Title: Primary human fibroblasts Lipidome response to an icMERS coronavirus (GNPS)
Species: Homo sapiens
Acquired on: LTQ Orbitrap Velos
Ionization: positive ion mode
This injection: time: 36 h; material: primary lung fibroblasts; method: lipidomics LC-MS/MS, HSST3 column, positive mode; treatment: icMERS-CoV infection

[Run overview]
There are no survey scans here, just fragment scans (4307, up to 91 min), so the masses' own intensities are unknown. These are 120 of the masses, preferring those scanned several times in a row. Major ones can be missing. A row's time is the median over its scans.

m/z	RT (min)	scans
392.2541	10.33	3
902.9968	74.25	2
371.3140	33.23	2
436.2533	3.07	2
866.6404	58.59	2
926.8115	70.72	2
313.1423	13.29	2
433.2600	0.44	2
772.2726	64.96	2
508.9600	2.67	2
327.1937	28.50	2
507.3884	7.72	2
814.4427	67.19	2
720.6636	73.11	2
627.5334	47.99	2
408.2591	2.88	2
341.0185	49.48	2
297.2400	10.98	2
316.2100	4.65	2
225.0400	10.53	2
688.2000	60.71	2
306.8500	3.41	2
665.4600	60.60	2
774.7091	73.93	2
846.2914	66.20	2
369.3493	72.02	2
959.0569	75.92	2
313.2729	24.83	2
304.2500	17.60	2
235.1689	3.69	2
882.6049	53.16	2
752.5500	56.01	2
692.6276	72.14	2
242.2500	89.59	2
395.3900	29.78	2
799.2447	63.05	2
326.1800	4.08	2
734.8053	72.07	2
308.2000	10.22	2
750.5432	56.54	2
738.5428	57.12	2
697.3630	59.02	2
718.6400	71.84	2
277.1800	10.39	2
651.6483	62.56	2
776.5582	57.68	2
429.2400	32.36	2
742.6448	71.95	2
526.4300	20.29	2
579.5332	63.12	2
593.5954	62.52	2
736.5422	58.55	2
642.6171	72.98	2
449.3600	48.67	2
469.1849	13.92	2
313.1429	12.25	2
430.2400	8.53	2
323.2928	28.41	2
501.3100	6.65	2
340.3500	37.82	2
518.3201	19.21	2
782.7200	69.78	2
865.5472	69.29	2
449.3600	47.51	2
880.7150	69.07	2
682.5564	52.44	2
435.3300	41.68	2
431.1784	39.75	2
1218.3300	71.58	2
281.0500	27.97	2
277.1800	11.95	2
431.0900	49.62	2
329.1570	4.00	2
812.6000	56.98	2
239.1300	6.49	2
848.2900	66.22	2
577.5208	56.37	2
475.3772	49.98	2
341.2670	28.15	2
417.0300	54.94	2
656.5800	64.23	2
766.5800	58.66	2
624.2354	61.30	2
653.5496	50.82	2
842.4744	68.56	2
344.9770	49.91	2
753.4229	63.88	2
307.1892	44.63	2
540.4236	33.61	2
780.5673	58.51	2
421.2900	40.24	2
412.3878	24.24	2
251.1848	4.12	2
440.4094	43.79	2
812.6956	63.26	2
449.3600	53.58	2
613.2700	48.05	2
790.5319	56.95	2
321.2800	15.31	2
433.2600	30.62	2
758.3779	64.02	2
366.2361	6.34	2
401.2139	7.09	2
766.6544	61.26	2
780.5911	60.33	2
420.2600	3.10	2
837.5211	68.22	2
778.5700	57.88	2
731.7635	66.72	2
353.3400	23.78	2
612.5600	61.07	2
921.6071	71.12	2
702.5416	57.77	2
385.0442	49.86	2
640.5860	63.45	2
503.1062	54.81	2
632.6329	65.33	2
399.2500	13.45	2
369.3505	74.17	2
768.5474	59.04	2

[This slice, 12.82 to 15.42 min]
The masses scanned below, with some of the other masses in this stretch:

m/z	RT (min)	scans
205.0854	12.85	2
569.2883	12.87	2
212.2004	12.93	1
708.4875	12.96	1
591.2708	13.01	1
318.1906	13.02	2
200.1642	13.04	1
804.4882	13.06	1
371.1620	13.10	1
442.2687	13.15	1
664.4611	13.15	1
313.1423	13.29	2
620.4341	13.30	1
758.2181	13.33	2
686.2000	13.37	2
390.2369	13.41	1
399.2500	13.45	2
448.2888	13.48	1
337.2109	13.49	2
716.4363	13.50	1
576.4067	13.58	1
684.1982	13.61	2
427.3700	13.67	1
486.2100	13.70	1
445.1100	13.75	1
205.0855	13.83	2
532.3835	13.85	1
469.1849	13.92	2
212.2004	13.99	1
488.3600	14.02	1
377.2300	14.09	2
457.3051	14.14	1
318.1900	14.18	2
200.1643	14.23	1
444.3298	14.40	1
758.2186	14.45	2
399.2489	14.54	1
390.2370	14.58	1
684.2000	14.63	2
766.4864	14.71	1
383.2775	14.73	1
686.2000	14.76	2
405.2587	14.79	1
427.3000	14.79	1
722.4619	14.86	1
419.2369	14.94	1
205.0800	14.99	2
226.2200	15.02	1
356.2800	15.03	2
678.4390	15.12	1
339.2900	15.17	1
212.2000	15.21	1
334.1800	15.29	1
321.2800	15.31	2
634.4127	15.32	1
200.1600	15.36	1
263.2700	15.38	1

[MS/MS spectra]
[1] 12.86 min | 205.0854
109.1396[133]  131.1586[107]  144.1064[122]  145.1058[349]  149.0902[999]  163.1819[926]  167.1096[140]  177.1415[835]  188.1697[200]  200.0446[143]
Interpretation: Tentative composition C12H13O3+. A better scan would help confirm this. Some main peaks are unassigned, so the spectrum may be mixed.

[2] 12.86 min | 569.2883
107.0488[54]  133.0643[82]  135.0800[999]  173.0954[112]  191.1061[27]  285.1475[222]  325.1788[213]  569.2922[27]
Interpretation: Tentatively CC(C)(c1ccc(O)cc1)c1ccc(OCC(O)COc2ccc(C(C)(C)c3ccc(OCC4CO4)cc3)cc2)cc1 or a related isomer (C36H40O6, [M+H]+). (p = 0.51). Likely class: Benzene and substituted derivatives.
Peak formulas, by exact mass: m/z 107.0488 C7H7O+; m/z 133.0643 C9H9O+; m/z 135.0800 C9H11O+; m/z 173.0954 C12H13O+; m/z 285.1475 C18H21O3+; m/z 325.1788 C21H25O3+; m/z 569.2922 C36H41O6+ precursor

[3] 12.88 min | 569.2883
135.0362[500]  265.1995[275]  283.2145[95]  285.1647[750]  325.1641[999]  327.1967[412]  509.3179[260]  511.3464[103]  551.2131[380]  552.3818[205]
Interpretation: C36H41O6+; most likely C36H40O6 as [M+H]+. No structure assigned. (p = 0.77). Likely class: Benzene and substituted derivatives. A better scan would help confirm this.
Candidates for C36H40O6 [M+H]+, with the chance of each: CC1(C)c2ccc(cc2)OCC(O)COc2ccc(cc2)C(C)(C)c2ccc(cc2)OCC(O)COc2ccc1cc2: 0.22; CC(C)(c1ccc(O)cc1)c1ccc(OCC(O)COc2ccc(C(C)(C)c3ccc(OCC4CO4)cc3)cc2)cc1: 0.18; other: 0.60
Peak formulas, by exact mass: m/z 265.1995 C13H29O5+; m/z 285.1647 C22H21+; m/z 325.1641 C17H25O6+; m/z 327.1967 C21H27O3+

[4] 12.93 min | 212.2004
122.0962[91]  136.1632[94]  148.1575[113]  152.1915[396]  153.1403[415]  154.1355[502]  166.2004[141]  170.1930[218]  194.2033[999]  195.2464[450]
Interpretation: No formula scored well. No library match.

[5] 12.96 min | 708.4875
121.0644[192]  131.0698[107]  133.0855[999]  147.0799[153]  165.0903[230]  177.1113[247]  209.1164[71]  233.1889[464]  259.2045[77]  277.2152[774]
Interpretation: C36H70NO12+; most likely C36H66O12 as [M+NH4]+. No structure assigned. (p = 0.90).
Candidates for C36H66O12 [M+NH4]+, with the chance of each: Octoxynol-11, CC(C)(C)CC(C)(C)c1ccc(OCCOCCOCCOCCOCCOCCOCCOCCOCCOCCOCCO)cc1: 0.33; CCCCCCCCc1ccc(OCCOCCOCCOCCOCCOCCOCCOCCOCCOCCOCCO)cc1: 0.20; other: 0.47
Peak formulas, by exact mass: m/z 121.0644 C8H9O+; m/z 131.0698 C6H11O3+; m/z 133.0855 C6H13O3+; m/z 147.0799 C10H11O+; m/z 165.0903 C10H13O2+; m/z 177.1113 C8H17O4+; m/z 209.1164 C12H17O3+; m/z 233.1889 C16H25O+; m/z 259.2045 C18H27O+; m/z 277.2152 C18H29O2+

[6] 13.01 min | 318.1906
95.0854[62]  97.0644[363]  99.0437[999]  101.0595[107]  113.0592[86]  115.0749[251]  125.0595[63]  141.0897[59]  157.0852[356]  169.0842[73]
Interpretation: C15H28NO6+; most likely C15H24O6 as [M+NH4]+. No structure assigned. (p = 0.93).
Peak formulas, by exact mass: m/z 95.0854 C7H11+; m/z 97.0644 C6H9O+; m/z 99.0437 C5H7O2+; m/z 101.0595 C5H9O2+; m/z 113.0592 C6H9O2+; m/z 115.0749 C6H11O2+; m/z 125.0595 C7H9O2+; m/z 141.0897 C8H13O2+; m/z 157.0852 C8H13O3+; m/z 169.0842 C9H13O3+

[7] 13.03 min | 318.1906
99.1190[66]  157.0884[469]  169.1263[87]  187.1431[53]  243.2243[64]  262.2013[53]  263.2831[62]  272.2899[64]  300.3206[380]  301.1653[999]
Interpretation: The ion is C15H28NO6+. A better scan would help confirm this. (p = 0.97).
Peak formulas, by exact mass: m/z 262.2013 C13H28NO4+ (loss of C2O2); m/z 301.1653 C15H25O6+ (loss of NH3)

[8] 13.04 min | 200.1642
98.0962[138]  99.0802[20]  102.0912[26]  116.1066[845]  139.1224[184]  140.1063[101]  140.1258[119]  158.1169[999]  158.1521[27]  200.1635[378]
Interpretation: C11H22NO2+; most likely C11H21NO2 as [M+H]+. No structure assigned. (p = 0.74).
Peak formulas, by exact mass: m/z 98.0962 C6H12N+; m/z 116.1066 C6H14NO+ (loss of C5H8O); m/z 140.1063 C8H14NO+ (loss of C3H8O); m/z 158.1169 C8H16NO2+ (loss of C3H6); m/z 200.1635 C11H22NO2+ precursor

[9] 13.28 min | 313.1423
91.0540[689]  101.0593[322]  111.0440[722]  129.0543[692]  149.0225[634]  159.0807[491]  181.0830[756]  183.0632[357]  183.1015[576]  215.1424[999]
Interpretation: Tentatively Benzyl butyl phthalate, CCCCOC(=O)c1ccccc1C(=O)OCc1ccccc1 or a related isomer (C19H20O4, [M+H]+). (p = 0.56).
Peak formulas, by exact mass: m/z 91.0540 C7H7+; m/z 101.0593 C5H9O2+; m/z 111.0440 C6H7O2+; m/z 129.0543 C6H9O3+; m/z 149.0225 C8H5O3+; m/z 159.0807 C11H11O+; m/z 183.0632 C9H11O4+; m/z 183.1015 C10H15O3+; m/z 215.1424 C15H19O+ (loss of C4H2O3)

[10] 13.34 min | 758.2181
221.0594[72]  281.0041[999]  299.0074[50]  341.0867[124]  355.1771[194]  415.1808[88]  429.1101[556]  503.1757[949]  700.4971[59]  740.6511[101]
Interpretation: Likely siloxane background ion. A better scan would help confirm this. (p = 0.93)

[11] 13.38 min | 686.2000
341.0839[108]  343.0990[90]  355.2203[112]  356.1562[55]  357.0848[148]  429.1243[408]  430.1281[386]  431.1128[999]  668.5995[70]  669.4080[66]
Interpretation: Likely siloxane background ion. A better scan would help confirm this. (p = 0.93)

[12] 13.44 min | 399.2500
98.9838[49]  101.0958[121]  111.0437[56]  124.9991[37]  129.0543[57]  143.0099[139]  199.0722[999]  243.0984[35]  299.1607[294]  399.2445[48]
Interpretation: Tri(butoxyethyl)phosphate, C18H39O7P, [M+H]+, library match (level 2). SMILES CCCCOCCOP(=O)(OCCOCCCC)OCCOCCCC. Compound class: Organic acids and derivatives / Organic phosphoric acids and derivatives.
Peak formulas, by exact mass: m/z 98.9838 H4O4P+; m/z 101.0958 C6H13O+; m/z 124.9991 C2H6O4P+; m/z 143.0099 C2H8O5P+; m/z 199.0722 C6H16O5P+; m/z 243.0984 C8H20O6P+; m/z 299.1607 C12H28O6P+

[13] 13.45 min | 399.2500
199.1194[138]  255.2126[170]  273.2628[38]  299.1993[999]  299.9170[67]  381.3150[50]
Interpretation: Likely Tri(butoxyethyl)phosphate, CCCCOCCOP(=O)(OCCOCCCC)OCCOCCCC (C18H39O7P, [M+H]+). (p = 0.85). Likely class: Organic phosphoric acids and derivatives. A better scan would help confirm this.
Candidates for C18H39O7P [M+H]+, with the chance of each: Tri(butoxyethyl)phosphate, CCCCOCCOP(=O)(OCCOCCCC)OCCOCCCC: 0.85; other: 0.15
Peak formulas, by exact mass: m/z 299.1993 C13H32O5P+

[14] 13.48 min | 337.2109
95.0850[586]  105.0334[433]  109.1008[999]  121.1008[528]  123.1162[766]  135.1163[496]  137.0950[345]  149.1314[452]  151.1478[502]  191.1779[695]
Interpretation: By mass alone: 151.1478 C11H19+, 135.1163 C10H15+, 121.1008 C9H13+, 109.1008 C8H13+. Candidate ion formulas, none certain: C18H29N2O4+, score 0.40. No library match.

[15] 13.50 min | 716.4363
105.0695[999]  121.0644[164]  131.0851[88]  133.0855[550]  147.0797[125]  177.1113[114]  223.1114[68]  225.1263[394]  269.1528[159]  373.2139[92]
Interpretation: By mass alone: 131.0851 C10H11+, 105.0695 C8H9+. Candidate ion formulas, none certain: C40H62NO10+, score 0.12. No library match.

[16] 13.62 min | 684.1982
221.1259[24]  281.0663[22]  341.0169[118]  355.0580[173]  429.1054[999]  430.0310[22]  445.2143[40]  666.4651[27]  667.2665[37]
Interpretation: Likely siloxane background ion. A better scan would help confirm this. (p = 0.93)

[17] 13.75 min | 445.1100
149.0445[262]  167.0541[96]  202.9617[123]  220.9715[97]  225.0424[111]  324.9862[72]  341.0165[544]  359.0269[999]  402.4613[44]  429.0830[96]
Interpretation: Candidate ion formulas, none certain: C14H25N2O12S+, score 0.12. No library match.

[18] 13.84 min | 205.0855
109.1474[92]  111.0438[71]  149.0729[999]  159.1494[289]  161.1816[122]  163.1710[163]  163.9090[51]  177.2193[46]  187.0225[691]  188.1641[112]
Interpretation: Tentative composition C12H13O3+. A better scan would help confirm this. Some main peaks are unassigned, so the spectrum may be mixed.

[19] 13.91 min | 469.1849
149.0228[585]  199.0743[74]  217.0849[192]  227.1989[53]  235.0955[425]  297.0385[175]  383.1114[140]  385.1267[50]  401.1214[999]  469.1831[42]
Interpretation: C26H29O8+; most likely C26H28O8 as [M+H]+. No structure assigned. (p = 0.70).
Candidates for C26H28O8 [M+H]+, with the chance of each: CC1(C)COC(=O)c2ccc(cc2)C(=O)OCC(C)(C)COC(=O)c2ccc(cc2)C(=O)OC1: 0.27; CC1(C)COC(=O)c2cccc(c2)C(=O)OCC(C)(C)COC(=O)c2cccc(c2)C(=O)OC1: 0.18; CC1(C)COC(=O)c2ccccc2C(=O)OCC(C)(C)COC(=O)c2ccccc2C(=O)OC1: 0.11; O=C1OCCCCCOC(=O)c2ccc(cc2)C(=O)OCCCCCOC(=O)c2ccc1cc2: 0.09; other: 0.35
Peak formulas, by exact mass: m/z 149.0228 C8H5O3+; m/z 199.0743 C13H11O2+; m/z 217.0849 C13H13O3+; m/z 235.0955 C13H15O4+; m/z 297.0385 C16H9O6+; m/z 383.1114 C21H19O7+ (loss of C5H10O); m/z 385.1267 C21H21O7+ (loss of C5H8O); m/z 401.1214 C21H21O8+ (loss of C5H8); m/z 469.1831 C26H29O8+ precursor

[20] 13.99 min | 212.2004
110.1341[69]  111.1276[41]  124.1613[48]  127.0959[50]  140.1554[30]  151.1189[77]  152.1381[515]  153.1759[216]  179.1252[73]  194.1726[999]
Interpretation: Tentative composition C13H26NO+. Some main peaks are unassigned, so the spectrum may be mixed.

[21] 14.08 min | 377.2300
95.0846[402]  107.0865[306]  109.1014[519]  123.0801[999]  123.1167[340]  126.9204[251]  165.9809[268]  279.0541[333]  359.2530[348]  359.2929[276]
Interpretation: Tentative composition C22H33O5+. This spectrum alone may not be enough to confirm it. (p = 0.67).
Peak formulas, by exact mass: m/z 95.0846 C7H11+; m/z 107.0865 C8H11+; m/z 109.1014 C8H13+; m/z 123.0801 C8H11O+; m/z 123.1167 C9H15+

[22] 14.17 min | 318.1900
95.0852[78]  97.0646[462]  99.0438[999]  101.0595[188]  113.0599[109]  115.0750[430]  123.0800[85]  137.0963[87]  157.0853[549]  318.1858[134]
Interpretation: C15H28NO6+; most likely C15H24O6 as [M+NH4]+. No structure assigned. (p = 0.87).
Peak formulas, by exact mass: m/z 95.0852 C7H11+; m/z 97.0646 C6H9O+; m/z 99.0438 C5H7O2+; m/z 101.0595 C5H9O2+; m/z 113.0599 C6H9O2+; m/z 115.0750 C6H11O2+; m/z 123.0800 C8H11O+; m/z 137.0963 C9H13O+; m/z 157.0853 C8H13O3+

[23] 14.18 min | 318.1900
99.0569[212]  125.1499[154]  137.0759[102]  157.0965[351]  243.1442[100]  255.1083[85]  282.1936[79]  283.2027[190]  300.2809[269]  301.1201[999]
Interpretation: The ion is C15H28NO6+. A better scan would help confirm this. Some main peaks are unassigned, so the spectrum may be mixed.

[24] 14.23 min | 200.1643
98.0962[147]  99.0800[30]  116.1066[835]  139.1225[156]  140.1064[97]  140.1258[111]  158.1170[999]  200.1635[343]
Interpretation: C11H22NO2+; most likely C11H21NO2 as [M+H]+. No structure assigned. (p = 0.74).
Peak formulas, by exact mass: m/z 98.0962 C6H12N+; m/z 116.1066 C6H14NO+ (loss of C5H8O); m/z 140.1064 C8H14NO+ (loss of C3H8O); m/z 158.1170 C8H16NO2+ (loss of C3H6); m/z 200.1635 C11H22NO2+ precursor

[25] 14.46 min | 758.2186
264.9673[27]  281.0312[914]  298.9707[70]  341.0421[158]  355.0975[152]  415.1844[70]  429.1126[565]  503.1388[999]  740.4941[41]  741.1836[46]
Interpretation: Likely siloxane background ion. A better scan would help confirm this. (p = 0.93)

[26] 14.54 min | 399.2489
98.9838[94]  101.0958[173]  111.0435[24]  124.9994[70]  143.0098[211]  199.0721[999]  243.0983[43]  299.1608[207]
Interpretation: Putatively Tri(butoxyethyl)phosphate (C18H39O7P, [M+H]+): CCCCOCCOP(=O)(OCCOCCCC)OCCOCCCC. Belongs to Organic acids and derivatives > Organic phosphoric acids and derivatives.
Peak formulas, by exact mass: m/z 98.9838 H4O4P+; m/z 101.0958 C6H13O+; m/z 124.9994 C2H6O4P+; m/z 143.0098 C2H8O5P+; m/z 199.0721 C6H16O5P+; m/z 243.0983 C8H20O6P+; m/z 299.1608 C12H28O6P+

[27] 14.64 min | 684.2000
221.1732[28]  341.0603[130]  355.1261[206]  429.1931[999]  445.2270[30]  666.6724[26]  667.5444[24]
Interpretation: Likely siloxane background ion. A better scan would help confirm this. (p = 0.93)

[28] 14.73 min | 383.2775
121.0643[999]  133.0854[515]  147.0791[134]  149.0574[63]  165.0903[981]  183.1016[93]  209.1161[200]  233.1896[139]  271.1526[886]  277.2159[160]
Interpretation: C22H39O5+; most likely C22H38O5 as [M+H]+. No structure assigned. (p = 0.98). Likely class: Benzene and substituted derivatives.
Candidates for C22H38O5 [M+H]+, with the chance of each: Triton X-45(n=4), CC(C)(C)CC(C)(C)c1ccc(OCCOCCOCCOCCO)cc1: 0.55; other: 0.45
Peak formulas, by exact mass: m/z 121.0643 C8H9O+; m/z 147.0791 C10H11O+; m/z 165.0903 C10H13O2+; m/z 183.1016 C10H15O3+; m/z 209.1161 C12H17O3+; m/z 233.1896 C16H25O+; m/z 271.1526 C14H23O5+; m/z 277.2159 C18H29O2+

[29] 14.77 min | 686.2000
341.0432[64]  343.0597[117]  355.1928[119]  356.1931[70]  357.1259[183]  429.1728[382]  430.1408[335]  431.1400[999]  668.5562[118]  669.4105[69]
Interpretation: Likely siloxane background ion. A better scan would help confirm this. (p = 0.93)

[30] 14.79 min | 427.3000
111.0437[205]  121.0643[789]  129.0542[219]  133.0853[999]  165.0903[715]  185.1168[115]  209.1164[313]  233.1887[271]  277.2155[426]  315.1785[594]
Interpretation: C24H43O6+; most likely C24H42O6 as [M+H]+. No structure assigned. (p = 0.97). Likely class: Benzene and substituted derivatives.
Candidates for C24H42O6 [M+H]+, with the chance of each: CC(C)(C)CC(C)(C)c1ccc(OCCOCCOCCOCCOCCO)cc1: 0.51; CCCCCC(C)(C)c1ccc(OCCOCCOCCOCCOCCO)cc1: 0.04; other: 0.45
Peak formulas, by exact mass: m/z 111.0437 C6H7O2+; m/z 121.0643 C8H9O+; m/z 129.0542 C6H9O3+; m/z 165.0903 C10H13O2+; m/z 185.1168 C10H17O3+; m/z 209.1164 C12H17O3+; m/z 233.1887 C16H25O+; m/z 277.2155 C18H29O2+; m/z 315.1785 C16H27O6+

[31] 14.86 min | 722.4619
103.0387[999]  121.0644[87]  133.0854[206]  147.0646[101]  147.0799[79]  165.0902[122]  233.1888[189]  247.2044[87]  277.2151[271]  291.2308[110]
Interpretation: Tentatively CCCCCCCCc1ccc(OCCOCCOCCOCCOCCOCCOCCOCCOCCOCCOCC(=O)O)cc1 or a related isomer (C36H64O13, [M+NH4]+). (p = 0.51).
Peak formulas, by exact mass: m/z 103.0387 C4H7O3+; m/z 121.0644 C8H9O+; m/z 133.0854 C6H13O3+; m/z 147.0646 C6H11O4+; m/z 147.0799 C10H11O+; m/z 165.0902 C10H13O2+; m/z 233.1888 C16H25O+; m/z 247.2044 C17H27O+; m/z 277.2151 C18H29O2+; m/z 291.2308 C19H31O2+

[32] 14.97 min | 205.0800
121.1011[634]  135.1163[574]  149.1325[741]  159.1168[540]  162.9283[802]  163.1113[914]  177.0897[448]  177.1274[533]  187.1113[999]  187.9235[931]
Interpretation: No formula scored well. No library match.

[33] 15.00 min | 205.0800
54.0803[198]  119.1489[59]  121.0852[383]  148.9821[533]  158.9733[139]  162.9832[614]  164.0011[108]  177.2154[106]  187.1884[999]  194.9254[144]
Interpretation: By mass alone: 121.0852 C5H13O3+. No formula scored well. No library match.

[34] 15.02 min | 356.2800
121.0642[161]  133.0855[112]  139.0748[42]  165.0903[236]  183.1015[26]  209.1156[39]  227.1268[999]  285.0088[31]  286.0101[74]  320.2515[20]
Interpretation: Tentatively CC(C)(C)CC(C)(C)c1ccc(OCCOCCOCCO)cc1 or a related isomer (C20H34O4, [M+NH4]+). (p = 0.52). Likely class: Benzene and substituted derivatives.
Candidates for C20H34O4 [M+NH4]+, with the chance of each: CC(C)(C)CC(C)(C)c1ccc(OCCOCCOCCO)cc1: 0.47; CCCCCC(C)(C)c1ccc(OCCOCCOCCO)cc1: 0.06; other: 0.47
Peak formulas, by exact mass: m/z 121.0642 C8H9O+; m/z 139.0748 C8H11O2+; m/z 165.0903 C10H13O2+; m/z 227.1268 C12H19O4+

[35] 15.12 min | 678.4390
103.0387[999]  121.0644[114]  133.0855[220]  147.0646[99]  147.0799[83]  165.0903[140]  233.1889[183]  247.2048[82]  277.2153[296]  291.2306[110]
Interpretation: C34H64NO12+; most likely C34H60O12 as [M+NH4]+. No structure assigned. (p = 0.99).
Candidates for C34H60O12 [M+NH4]+, with the chance of each: CC(C)(C)CC(C)(C)c1ccc(OCCOCCOCCOCCOCCOCCOCCOCCOCCOCC(=O)O)cc1 (in silico): 0.14; CCCCCCCCc1ccc(OCCOCCOCCOCCOCCOCCOCCOCCOCCOCC(=O)O)cc1: 0.14; other: 0.72
Peak formulas, by exact mass: m/z 103.0387 C4H7O3+; m/z 121.0644 C8H9O+; m/z 133.0855 C6H13O3+; m/z 147.0646 C6H11O4+; m/z 147.0799 C10H11O+; m/z 165.0903 C10H13O2+; m/z 233.1889 C16H25O+; m/z 247.2048 C17H27O+; m/z 277.2153 C18H29O2+; m/z 291.2306 C19H31O2+

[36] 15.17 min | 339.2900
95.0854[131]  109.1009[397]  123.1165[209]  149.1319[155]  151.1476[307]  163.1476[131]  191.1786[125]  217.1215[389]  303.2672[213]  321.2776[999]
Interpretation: The ion is C21H39O3+. (p = 0.99).
Peak formulas, by exact mass: m/z 95.0854 C7H11+; m/z 109.1009 C8H13+; m/z 123.1165 C9H15+; m/z 149.1319 C11H17+; m/z 151.1476 C11H19+; m/z 163.1476 C12H19+; m/z 191.1786 C14H23+; m/z 303.2672 C21H35O+ (loss of 2 H2O); m/z 321.2776 C21H37O2+ (loss of H2O)

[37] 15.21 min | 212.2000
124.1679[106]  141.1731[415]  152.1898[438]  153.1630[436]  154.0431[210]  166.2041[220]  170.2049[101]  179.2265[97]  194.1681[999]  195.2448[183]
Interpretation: Tentative composition C13H26NO+. Some main peaks are unassigned, so the spectrum may be mixed.

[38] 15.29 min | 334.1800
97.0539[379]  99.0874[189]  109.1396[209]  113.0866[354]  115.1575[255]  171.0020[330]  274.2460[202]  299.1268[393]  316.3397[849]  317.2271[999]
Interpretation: No formula scored well. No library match.

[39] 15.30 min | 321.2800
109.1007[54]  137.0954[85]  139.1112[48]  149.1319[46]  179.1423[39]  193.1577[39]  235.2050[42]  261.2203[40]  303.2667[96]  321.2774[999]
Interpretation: C21H37O2+; most likely C21H36O2 as [M+H]+. No structure assigned. (p = 0.74).
Peak formulas, by exact mass: m/z 109.1007 C8H13+; m/z 137.0954 C9H13O+; m/z 139.1112 C9H15O+; m/z 149.1319 C11H17+; m/z 179.1423 C12H19O+; m/z 193.1577 C13H21O+; m/z 235.2050 C16H27O+ (loss of C5H10O); m/z 261.2203 C18H29O+ (loss of C3H8O); m/z 303.2667 C21H35O+ (loss of H2O); m/z 321.2774 C21H37O2+ precursor

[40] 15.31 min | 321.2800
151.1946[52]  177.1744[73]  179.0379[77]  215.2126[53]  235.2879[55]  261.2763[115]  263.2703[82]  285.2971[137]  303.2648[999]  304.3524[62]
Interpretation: Tentative composition C21H37O2+. A better scan would help confirm this. (p = 0.81).
Peak formulas, by exact mass: m/z 263.2703 C19H35+ (loss of C2H2O2); m/z 303.2648 C21H35O+ (loss of H2O)

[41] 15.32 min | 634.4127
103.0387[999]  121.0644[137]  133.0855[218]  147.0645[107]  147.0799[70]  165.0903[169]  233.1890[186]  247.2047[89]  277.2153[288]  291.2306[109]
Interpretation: C32H60NO11+; most likely C32H56O11 as [M+NH4]+. No structure assigned. (p = 0.92).
Candidates for C32H56O11 [M+NH4]+, with the chance of each: CC(C)(C)CC(C)(C)c1ccc(OCCOCCOCCOCCOCCOCCOCCOCCOCC(=O)O)cc1 (in silico): 0.16; CCCCCCCCc1ccc(OCCOCCOCCOCCOCCOCCOCCOCCOCC(=O)O)cc1: 0.07; CCCCCCCCc1ccccc1OCCOCCOCCOCCOCCOCCOCCOCCOCC(=O)O: 0.04; other: 0.73
Peak formulas, by exact mass: m/z 103.0387 C4H7O3+; m/z 121.0644 C8H9O+; m/z 133.0855 C6H13O3+; m/z 147.0645 C6H11O4+; m/z 147.0799 C10H11O+; m/z 165.0903 C10H13O2+; m/z 233.1890 C16H25O+; m/z 247.2047 C17H27O+; m/z 277.2153 C18H29O2+; m/z 291.2306 C19H31O2+

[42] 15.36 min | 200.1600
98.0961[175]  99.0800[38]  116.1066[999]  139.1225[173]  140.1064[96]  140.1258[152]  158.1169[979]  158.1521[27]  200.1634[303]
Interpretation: No formula scored well. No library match.

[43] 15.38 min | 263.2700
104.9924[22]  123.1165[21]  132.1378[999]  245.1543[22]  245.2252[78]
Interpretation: Tentative composition C14H35N2O2+. (p = 0.74).
Peak formulas, by exact mass: m/z 132.1378 C7H18NO+

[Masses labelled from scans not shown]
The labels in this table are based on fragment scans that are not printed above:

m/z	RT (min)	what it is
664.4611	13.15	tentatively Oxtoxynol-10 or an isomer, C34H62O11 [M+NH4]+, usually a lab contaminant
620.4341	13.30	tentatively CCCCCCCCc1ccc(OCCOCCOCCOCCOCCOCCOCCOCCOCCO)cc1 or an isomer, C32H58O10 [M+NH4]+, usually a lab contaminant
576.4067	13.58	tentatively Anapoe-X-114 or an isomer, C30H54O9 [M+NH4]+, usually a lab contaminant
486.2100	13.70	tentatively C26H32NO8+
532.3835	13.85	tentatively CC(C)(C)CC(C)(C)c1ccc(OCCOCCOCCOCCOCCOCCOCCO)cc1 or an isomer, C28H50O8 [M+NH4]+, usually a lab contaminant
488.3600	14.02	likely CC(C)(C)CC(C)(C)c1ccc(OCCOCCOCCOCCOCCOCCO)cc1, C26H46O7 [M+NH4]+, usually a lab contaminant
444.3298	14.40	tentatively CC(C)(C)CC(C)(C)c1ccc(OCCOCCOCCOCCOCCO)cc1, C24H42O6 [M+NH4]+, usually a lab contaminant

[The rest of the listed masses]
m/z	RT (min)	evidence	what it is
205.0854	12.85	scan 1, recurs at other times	tentatively C12H13O3+ (the spectrum may be mixed) (perhaps background, or a peak's tail)
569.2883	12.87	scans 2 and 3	tentatively CC(C)(c1ccc(O)cc1)c1ccc(OCC(O)COc2ccc(C(C)(C)c3ccc(OCC4CO4)cc3)cc2)cc1 or an isomer, C36H40O6 [M+H]+, usually a lab contaminant
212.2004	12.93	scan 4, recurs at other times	unknown (perhaps background, or a peak's tail)
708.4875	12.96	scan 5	probably C36H66O12 [M+NH4]+, in a PEG-type series, so probably a contaminant
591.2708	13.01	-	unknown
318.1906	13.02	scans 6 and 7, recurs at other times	probably C15H24O6 [M+NH4]+ (perhaps background, or a peak's tail)
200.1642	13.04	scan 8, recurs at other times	probably C11H21NO2 [M+H]+ (perhaps background, or a peak's tail)
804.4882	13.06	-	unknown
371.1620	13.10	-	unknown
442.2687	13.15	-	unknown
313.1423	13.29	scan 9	tentatively Benzyl butyl phthalate or an isomer, C19H20O4 [M+H]+, usually a lab contaminant
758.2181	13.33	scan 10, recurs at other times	probably a siloxane background ion (perhaps background, or a peak's tail)
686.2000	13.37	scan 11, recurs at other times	probably a siloxane background ion (perhaps background, or a peak's tail)
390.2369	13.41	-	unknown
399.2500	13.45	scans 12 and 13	putatively Tri(butoxyethyl)phosphate, C18H39O7P [M+H]+, usually a lab contaminant
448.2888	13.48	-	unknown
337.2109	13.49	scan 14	unknown
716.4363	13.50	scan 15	unknown
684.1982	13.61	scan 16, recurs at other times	probably a siloxane background ion (perhaps background, or a peak's tail)
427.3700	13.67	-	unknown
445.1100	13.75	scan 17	unknown
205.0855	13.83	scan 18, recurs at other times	tentatively C12H13O3+ (the spectrum may be mixed) (perhaps background, or a peak's tail)
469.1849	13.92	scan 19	probably C26H28O8 [M+H]+
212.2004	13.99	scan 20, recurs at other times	tentatively C13H26NO+ (the spectrum may be mixed) (perhaps background, or a peak's tail)
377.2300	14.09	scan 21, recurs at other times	tentatively C22H33O5+ (perhaps background, or a peak's tail)
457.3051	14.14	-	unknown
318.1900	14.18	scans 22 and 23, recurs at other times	probably C15H24O6 [M+NH4]+ (perhaps background, or a peak's tail)
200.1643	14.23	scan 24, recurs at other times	probably C11H21NO2 [M+H]+ (perhaps background, or a peak's tail)
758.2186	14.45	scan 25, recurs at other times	probably a siloxane background ion (perhaps background, or a peak's tail)
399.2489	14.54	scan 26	putatively Tri(butoxyethyl)phosphate, C18H39O7P [M+H]+, usually a lab contaminant
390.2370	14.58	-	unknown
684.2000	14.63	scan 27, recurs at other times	probably a siloxane background ion (perhaps background, or a peak's tail)
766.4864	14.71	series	probably an ethoxylated polymer, in a series with steps of C2H4O
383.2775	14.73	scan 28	probably C22H38O5 [M+H]+
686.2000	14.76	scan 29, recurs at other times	probably a siloxane background ion (perhaps background, or a peak's tail)
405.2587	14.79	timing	probably [M+Na]+ of the molecule that gives 383.2775 (C22H38O5)
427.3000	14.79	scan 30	probably C24H42O6 [M+H]+
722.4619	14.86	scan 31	tentatively CCCCCCCCc1ccc(OCCOCCOCCOCCOCCOCCOCCOCCOCCOCCOCC(=O)O)cc1 or an isomer, C36H64O13 [M+NH4]+, usually a lab contaminant
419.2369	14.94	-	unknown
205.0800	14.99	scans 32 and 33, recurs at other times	unknown (perhaps background, or a peak's tail)
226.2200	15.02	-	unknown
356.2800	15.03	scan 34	tentatively CC(C)(C)CC(C)(C)c1ccc(OCCOCCOCCO)cc1 or an isomer, C20H34O4 [M+NH4]+, usually a lab contaminant
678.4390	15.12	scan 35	probably C34H60O12 [M+NH4]+, in a PEG-type series, so probably a contaminant
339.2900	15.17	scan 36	C21H39O3+
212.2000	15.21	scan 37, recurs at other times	tentatively C13H26NO+ (the spectrum may be mixed) (perhaps background, or a peak's tail)
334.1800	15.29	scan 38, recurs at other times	unknown (perhaps background, or a peak's tail)
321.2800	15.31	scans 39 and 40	probably C21H36O2 [M+H]+
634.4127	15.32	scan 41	probably C32H56O11 [M+NH4]+, in a PEG-type series, so probably a contaminant
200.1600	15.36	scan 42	unknown
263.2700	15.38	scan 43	tentatively C14H35N2O2+

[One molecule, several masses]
- At 14.73 min, 2 masses probably come from one molecule, C22H38O5: 383.2775 [M+H]+ and 405.2587 [M+Na]+.